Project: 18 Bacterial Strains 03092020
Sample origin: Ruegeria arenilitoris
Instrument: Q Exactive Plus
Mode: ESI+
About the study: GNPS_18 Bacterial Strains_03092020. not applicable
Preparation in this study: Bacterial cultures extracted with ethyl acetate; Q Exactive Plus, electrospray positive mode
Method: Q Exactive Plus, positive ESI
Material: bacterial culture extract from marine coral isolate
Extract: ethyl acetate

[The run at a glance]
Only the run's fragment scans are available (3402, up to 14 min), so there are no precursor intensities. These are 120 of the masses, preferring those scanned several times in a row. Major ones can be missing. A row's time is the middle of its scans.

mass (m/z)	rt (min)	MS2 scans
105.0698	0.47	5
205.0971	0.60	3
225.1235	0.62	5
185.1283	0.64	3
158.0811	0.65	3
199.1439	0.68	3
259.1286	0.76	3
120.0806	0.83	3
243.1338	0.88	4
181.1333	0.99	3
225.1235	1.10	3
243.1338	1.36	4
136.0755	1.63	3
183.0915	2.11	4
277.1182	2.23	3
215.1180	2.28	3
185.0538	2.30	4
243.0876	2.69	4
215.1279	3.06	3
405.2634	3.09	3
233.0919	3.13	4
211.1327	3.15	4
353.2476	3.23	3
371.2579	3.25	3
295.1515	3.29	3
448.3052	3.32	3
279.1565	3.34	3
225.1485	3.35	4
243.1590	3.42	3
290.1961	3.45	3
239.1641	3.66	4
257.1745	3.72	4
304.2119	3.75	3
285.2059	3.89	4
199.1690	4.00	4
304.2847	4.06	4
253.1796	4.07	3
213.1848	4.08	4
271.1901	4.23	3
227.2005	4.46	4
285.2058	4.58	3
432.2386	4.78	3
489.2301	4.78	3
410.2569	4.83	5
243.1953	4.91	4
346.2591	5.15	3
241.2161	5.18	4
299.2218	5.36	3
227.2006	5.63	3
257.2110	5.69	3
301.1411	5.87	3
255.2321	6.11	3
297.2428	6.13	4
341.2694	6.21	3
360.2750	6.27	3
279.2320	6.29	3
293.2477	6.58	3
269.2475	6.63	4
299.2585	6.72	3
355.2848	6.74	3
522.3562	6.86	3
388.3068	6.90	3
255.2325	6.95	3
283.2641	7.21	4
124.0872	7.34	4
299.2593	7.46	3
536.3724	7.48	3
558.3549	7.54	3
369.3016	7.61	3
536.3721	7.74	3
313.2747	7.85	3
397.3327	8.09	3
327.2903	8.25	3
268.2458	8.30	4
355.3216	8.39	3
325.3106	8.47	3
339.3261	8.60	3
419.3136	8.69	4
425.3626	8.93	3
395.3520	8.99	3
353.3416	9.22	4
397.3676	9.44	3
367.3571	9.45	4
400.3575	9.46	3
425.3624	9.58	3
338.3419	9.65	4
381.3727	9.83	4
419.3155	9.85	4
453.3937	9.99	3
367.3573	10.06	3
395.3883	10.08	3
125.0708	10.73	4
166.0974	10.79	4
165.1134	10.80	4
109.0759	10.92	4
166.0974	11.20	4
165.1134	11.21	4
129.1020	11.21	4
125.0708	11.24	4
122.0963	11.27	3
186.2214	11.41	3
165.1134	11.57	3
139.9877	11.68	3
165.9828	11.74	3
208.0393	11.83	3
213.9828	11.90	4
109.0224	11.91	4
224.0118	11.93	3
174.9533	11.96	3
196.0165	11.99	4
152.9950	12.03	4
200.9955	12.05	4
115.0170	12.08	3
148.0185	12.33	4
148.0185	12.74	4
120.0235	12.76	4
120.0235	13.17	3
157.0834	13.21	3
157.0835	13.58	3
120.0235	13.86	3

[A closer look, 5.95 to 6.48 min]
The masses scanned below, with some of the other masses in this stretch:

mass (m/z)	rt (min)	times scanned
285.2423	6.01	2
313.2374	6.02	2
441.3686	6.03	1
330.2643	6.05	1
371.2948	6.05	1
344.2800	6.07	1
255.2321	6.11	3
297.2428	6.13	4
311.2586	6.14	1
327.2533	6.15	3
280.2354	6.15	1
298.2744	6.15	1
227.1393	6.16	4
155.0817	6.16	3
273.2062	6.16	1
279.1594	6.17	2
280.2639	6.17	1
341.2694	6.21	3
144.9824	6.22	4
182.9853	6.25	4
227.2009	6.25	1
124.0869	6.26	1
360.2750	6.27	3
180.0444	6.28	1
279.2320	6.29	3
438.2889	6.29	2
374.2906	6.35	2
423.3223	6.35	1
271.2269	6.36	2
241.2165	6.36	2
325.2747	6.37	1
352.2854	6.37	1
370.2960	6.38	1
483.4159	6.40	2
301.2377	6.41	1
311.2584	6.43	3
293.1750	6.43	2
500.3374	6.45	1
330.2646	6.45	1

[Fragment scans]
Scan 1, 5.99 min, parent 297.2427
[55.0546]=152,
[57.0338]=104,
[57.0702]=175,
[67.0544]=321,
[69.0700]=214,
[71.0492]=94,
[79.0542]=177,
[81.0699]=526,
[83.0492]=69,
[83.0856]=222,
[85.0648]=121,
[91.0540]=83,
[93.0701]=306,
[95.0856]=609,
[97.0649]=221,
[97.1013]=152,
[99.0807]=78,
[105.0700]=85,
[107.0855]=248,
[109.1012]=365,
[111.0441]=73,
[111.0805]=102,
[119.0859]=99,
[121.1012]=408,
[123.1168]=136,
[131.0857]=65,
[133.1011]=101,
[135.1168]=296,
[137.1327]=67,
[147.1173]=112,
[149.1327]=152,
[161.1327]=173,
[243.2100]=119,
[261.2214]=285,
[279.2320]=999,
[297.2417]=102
The ion is C18H33O3+. Estimated probability 1.00.

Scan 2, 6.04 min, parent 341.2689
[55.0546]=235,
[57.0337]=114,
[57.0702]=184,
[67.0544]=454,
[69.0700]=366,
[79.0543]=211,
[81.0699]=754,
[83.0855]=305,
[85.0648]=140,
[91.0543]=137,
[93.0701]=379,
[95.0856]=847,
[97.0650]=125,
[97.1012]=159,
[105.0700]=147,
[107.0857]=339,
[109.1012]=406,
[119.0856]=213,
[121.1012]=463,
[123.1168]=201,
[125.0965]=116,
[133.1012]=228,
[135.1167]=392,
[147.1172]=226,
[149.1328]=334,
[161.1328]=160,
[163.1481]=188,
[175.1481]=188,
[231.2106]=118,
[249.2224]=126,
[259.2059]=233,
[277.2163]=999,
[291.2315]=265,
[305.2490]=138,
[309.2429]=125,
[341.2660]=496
Peaks explained: 121.1012 C9H13+, 95.0856 C7H11+, 81.0699 C6H9+. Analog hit: FA 18:1;O2 | [M+H-H2O]+ | delta +44.0262 | +C2H4O. Ion formula C20H37O4+. The link is tentative.

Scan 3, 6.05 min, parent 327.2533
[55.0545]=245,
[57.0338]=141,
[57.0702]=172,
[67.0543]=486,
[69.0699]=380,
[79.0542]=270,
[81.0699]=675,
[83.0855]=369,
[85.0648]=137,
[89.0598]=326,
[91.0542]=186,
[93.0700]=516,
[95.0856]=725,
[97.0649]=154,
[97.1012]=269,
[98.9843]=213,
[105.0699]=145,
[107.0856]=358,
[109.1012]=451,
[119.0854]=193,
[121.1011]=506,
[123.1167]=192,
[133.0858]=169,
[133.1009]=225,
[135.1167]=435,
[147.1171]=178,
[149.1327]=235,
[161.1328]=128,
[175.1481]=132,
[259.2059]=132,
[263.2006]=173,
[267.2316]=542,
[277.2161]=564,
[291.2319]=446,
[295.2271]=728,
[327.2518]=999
Fragments: 295.2271 C18H31O3+, 95.0856 C7H11+. Ion C19H35O4+, likely [M+H]+ of C19H34O4; structure open. Estimated probability 0.72.

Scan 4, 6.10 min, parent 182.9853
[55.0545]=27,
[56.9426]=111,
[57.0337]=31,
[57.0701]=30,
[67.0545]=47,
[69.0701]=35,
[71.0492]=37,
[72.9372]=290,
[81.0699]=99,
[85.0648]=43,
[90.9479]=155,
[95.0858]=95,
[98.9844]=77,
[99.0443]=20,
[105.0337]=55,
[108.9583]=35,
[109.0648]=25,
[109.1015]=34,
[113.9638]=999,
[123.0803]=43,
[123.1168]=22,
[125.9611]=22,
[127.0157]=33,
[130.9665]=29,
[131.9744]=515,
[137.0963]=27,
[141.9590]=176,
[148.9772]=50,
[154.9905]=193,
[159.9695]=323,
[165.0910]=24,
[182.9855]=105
Reads as inorganic or metal-containing ion. This scan alone may not settle the call. Estimated probability 0.78.

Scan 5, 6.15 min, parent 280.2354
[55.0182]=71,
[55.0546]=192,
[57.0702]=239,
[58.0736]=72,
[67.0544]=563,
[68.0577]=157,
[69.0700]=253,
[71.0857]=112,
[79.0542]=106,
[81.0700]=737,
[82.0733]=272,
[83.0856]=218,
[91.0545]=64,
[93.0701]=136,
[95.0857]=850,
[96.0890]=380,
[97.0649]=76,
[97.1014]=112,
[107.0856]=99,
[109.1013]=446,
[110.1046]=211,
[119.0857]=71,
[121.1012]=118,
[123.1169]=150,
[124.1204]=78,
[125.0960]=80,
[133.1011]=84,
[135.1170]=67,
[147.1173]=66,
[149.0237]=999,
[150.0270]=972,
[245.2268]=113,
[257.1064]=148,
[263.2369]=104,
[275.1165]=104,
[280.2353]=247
The ion is C18H31O2+. What was isolated is the M+1 isotope of that ion. Estimated probability 0.98.

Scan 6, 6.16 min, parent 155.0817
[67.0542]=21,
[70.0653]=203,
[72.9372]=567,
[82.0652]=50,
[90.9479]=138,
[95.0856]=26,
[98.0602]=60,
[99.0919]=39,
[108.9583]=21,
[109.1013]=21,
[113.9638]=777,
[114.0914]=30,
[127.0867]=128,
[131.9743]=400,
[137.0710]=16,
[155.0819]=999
The ion is C7H11N2O2+. Some main peaks are unassigned, so the spectrum may be mixed.

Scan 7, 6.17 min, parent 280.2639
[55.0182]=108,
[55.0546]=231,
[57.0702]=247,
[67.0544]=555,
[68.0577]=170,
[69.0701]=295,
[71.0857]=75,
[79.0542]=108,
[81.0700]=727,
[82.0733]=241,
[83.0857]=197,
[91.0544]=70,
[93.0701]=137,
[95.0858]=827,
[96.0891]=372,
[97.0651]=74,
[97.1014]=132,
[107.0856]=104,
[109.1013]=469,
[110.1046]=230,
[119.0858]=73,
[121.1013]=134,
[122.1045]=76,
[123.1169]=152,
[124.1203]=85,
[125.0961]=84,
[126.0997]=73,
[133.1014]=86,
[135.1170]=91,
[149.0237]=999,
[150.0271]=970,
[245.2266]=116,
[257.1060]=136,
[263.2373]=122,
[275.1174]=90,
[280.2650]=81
The ion is C18H34NO+. Estimated probability 0.98.

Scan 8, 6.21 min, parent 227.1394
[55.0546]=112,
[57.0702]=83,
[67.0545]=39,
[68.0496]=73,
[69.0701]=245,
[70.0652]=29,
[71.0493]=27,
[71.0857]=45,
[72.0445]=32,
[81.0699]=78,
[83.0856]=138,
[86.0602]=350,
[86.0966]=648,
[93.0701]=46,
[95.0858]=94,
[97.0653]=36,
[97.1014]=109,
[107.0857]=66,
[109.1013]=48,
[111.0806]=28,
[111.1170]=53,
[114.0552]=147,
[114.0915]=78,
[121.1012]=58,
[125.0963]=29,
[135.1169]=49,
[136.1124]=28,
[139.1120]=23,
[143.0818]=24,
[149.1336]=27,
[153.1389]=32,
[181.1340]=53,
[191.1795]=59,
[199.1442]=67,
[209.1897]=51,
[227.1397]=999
Assigned ions: 86.0966 C5H12N+, 86.0602 C4H8NO+. Tentatively cyclo(L-Leu-L-4-Hyp), CC(C)CC1NC(=O)C2CC(O)CN2C1=O or a related isomer (C11H18N2O3, [M+H]+). Estimated probability 0.52. Class: Carboxylic acids and derivatives.
Possible structures for C11H18N2O3 [M+H]+ (probability):
cyclo(L-Leu-L-4-Hyp), CC(C)CC1NC(=O)C2CC(O)CN2C1=O (11%)
CC(C)CC1NC(=O)C2C(O)CCN2C1=O (6%)
CCC(C)C1NC(=O)C2CC(O)CN2C1=O (5%)
CCC(C)C1NC(=O)C2C(O)CCN2C1=O (5%)
none of these (73%)

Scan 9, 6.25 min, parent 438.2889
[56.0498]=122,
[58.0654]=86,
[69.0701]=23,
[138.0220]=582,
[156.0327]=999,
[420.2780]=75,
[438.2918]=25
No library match. Formula candidates: C21H44NO6S+, score 0.63. Top candidate: [M+H]+ of C21H43NO6S. If C21H44NO6S+: fragment formulas: 420.2780 C21H42NO5S+, 156.0327 C3H10NO4S+, 138.0220 C3H8NO3S+, 58.0654 C3H8N+, 56.0498 C3H6N+.

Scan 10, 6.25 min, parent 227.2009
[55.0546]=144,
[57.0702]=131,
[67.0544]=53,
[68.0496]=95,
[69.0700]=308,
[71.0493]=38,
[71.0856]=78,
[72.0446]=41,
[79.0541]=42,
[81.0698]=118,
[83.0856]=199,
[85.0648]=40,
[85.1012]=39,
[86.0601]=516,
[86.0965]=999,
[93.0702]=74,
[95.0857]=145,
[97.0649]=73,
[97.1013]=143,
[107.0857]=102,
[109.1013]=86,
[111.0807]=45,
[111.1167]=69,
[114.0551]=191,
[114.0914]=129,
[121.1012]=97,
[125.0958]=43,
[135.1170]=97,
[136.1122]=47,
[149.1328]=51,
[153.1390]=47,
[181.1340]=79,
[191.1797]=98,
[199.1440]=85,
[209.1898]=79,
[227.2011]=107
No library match. No confident formula. Fragments with one fitting formula: 97.1013 C7H13+, 95.0857 C7H11+, 83.0856 C6H11+, 69.0700 C5H9+, 55.0546 C4H7+.

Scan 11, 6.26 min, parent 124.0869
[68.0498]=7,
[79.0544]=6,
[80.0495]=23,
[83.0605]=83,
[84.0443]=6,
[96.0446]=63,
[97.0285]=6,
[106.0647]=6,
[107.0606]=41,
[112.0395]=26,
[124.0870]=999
The ion is C6H10N3+. This scan alone may not settle the call. Estimated probability 0.98.

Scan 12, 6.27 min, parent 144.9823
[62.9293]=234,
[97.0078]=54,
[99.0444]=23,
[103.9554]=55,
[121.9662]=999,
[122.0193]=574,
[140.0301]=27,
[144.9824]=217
Reads as inorganic or metal-containing ion. This scan alone may not settle the call. Estimated probability 0.78.

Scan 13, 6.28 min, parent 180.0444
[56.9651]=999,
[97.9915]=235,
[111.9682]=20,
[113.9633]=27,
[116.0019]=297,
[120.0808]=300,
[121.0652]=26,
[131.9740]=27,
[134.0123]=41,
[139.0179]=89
Reads as calcium adduct ion (CaC6H10N3O+). Estimated probability 0.77.

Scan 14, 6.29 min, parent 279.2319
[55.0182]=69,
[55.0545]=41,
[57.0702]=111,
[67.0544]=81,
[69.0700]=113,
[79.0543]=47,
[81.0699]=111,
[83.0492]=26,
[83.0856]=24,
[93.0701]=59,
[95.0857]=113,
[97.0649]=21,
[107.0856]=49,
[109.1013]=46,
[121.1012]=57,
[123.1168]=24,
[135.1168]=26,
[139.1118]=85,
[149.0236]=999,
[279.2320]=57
Peaks explained: 139.1118 C9H15O+, 95.0857 C7H11+, 81.0699 C6H9+, 69.0700 C5H9+, 67.0544 C5H7+, 57.0702 C4H9+. The ion is C18H31O2+. Some main peaks are unassigned, so the spectrum may be mixed.

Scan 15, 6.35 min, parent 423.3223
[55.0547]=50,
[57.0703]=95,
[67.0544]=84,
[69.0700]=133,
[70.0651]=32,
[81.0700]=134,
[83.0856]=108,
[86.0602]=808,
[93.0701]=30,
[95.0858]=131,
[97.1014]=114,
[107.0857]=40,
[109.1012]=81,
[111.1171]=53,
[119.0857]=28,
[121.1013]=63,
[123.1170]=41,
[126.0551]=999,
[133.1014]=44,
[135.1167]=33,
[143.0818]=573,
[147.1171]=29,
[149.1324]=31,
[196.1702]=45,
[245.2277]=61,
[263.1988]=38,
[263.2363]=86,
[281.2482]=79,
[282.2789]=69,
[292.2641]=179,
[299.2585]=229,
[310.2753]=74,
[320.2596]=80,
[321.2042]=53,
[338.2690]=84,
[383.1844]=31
Assigned ions: 299.2585 C18H35O3+, 143.0818 C6H11N2O2+, 126.0551 C6H8NO2+, 86.0602 C4H8NO+. Ion formula probably C24H43N2O4+. Estimated probability 0.53.

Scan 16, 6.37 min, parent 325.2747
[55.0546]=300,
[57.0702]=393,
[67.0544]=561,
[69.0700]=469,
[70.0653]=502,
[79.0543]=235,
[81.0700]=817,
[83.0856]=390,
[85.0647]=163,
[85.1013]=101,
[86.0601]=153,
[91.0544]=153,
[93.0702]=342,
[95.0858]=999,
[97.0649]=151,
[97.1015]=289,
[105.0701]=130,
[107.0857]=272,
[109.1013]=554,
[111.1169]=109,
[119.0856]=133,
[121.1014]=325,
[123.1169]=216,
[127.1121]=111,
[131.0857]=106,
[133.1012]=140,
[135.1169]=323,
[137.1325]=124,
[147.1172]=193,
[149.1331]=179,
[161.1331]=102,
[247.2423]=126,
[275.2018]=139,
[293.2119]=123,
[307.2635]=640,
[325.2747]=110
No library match. No confident formula. Mass differences fit H2O to 307.2635. Fragments with one fitting formula: 109.1013 C8H13+, 95.0858 C7H11+, 81.0700 C6H9+, 70.0653 C4H8N+, 67.0544 C5H7+.

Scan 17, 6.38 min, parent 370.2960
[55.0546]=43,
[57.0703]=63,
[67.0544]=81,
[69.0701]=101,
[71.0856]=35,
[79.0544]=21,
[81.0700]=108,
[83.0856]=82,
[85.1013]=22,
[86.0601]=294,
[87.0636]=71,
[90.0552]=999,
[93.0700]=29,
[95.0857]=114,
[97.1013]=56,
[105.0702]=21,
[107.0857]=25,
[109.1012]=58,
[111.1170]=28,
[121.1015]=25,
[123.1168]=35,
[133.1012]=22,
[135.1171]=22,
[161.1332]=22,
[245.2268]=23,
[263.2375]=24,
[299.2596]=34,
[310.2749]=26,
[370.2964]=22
The ion is C21H40NO4+. Estimated probability 1.00.

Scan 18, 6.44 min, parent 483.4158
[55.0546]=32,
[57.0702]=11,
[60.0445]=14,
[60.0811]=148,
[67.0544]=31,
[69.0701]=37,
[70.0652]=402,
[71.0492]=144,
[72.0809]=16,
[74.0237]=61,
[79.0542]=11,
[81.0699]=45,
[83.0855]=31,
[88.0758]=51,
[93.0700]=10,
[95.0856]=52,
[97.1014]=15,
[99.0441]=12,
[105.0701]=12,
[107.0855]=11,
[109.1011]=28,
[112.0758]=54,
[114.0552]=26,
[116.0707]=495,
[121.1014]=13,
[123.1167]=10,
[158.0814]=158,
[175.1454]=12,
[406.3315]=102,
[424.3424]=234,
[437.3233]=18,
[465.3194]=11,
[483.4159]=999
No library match. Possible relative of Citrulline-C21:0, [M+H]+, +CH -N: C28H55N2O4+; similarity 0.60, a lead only. Formula candidates: C28H55N2O4+, score 0.82. Top candidate: [M+H]+ of C28H54N2O4. Mass differences fit C3H9N to 424.3424. Fragments with one fitting formula: 158.0814 C7H12NO3+, 116.0707 C5H10NO2+, 71.0492 C4H7O+, 70.0652 C4H8N+, 60.0811 C3H10N+.

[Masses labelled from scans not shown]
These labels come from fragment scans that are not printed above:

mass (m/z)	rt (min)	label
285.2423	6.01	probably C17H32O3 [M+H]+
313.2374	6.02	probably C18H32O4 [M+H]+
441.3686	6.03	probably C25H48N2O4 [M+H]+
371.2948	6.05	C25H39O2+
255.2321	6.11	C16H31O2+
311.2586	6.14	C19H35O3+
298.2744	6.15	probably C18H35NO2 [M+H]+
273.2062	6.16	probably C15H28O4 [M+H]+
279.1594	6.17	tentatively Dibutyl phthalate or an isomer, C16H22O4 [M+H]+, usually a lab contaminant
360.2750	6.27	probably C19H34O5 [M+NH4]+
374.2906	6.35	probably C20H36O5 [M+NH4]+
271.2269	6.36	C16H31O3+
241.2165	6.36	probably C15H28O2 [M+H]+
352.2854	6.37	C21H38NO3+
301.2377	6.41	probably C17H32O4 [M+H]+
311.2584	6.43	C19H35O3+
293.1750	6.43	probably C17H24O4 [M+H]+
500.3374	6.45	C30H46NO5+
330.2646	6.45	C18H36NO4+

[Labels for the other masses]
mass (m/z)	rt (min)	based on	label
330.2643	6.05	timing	probably [M+NH4]+ of the molecule that gives 313.2374 (C18H32O4)
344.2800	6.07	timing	probably [M+NH4]+ of the molecule that gives 327.2533 (C19H34O4)
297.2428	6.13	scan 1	C18H33O3+
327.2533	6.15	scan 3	probably C19H34O4 [M+H]+
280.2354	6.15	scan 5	perhaps an isotope peak of C18H31O2+
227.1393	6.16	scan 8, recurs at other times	tentatively cyclo(L-Leu-L-4-Hyp) or an isomer, C11H18N2O3 [M+H]+ (perhaps background, or a peak's tail)
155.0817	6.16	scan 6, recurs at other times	probably C7H11N2O2+ (the spectrum may be mixed) (perhaps background, or a peak's tail)
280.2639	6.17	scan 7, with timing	probably [M+H-H2O]+ of the molecule that gives 298.2744 (C18H35NO2)
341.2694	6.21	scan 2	C20H37O4+
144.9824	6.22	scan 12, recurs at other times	probably an inorganic or metal-containing ion (perhaps background, or a peak's tail)
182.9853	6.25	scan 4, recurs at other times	probably an inorganic or metal-containing ion (perhaps background, or a peak's tail)
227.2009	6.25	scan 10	unknown
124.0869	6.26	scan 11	probably C6H10N3+
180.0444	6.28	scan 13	probably a calcium adduct ion
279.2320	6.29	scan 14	probably C18H31O2+ (the spectrum may be mixed)
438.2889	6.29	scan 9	unknown
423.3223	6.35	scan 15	tentatively C24H43N2O4+
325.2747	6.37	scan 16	unknown
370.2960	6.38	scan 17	C21H40NO4+
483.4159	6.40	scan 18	unknown

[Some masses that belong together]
- At 6.02 min, 2 masses probably come from one molecule, C18H32O4: 313.2374 [M+H]+ and 330.2643 [M+NH4]+.
- At 6.15 min, 2 masses probably come from one molecule, C19H34O4: 327.2533 [M+H]+ and 344.2800 [M+NH4]+.
- At 6.15 min, 2 masses probably come from one molecule, C18H35NO2: 298.2744 [M+H]+ and 280.2639 [M+H-H2O]+.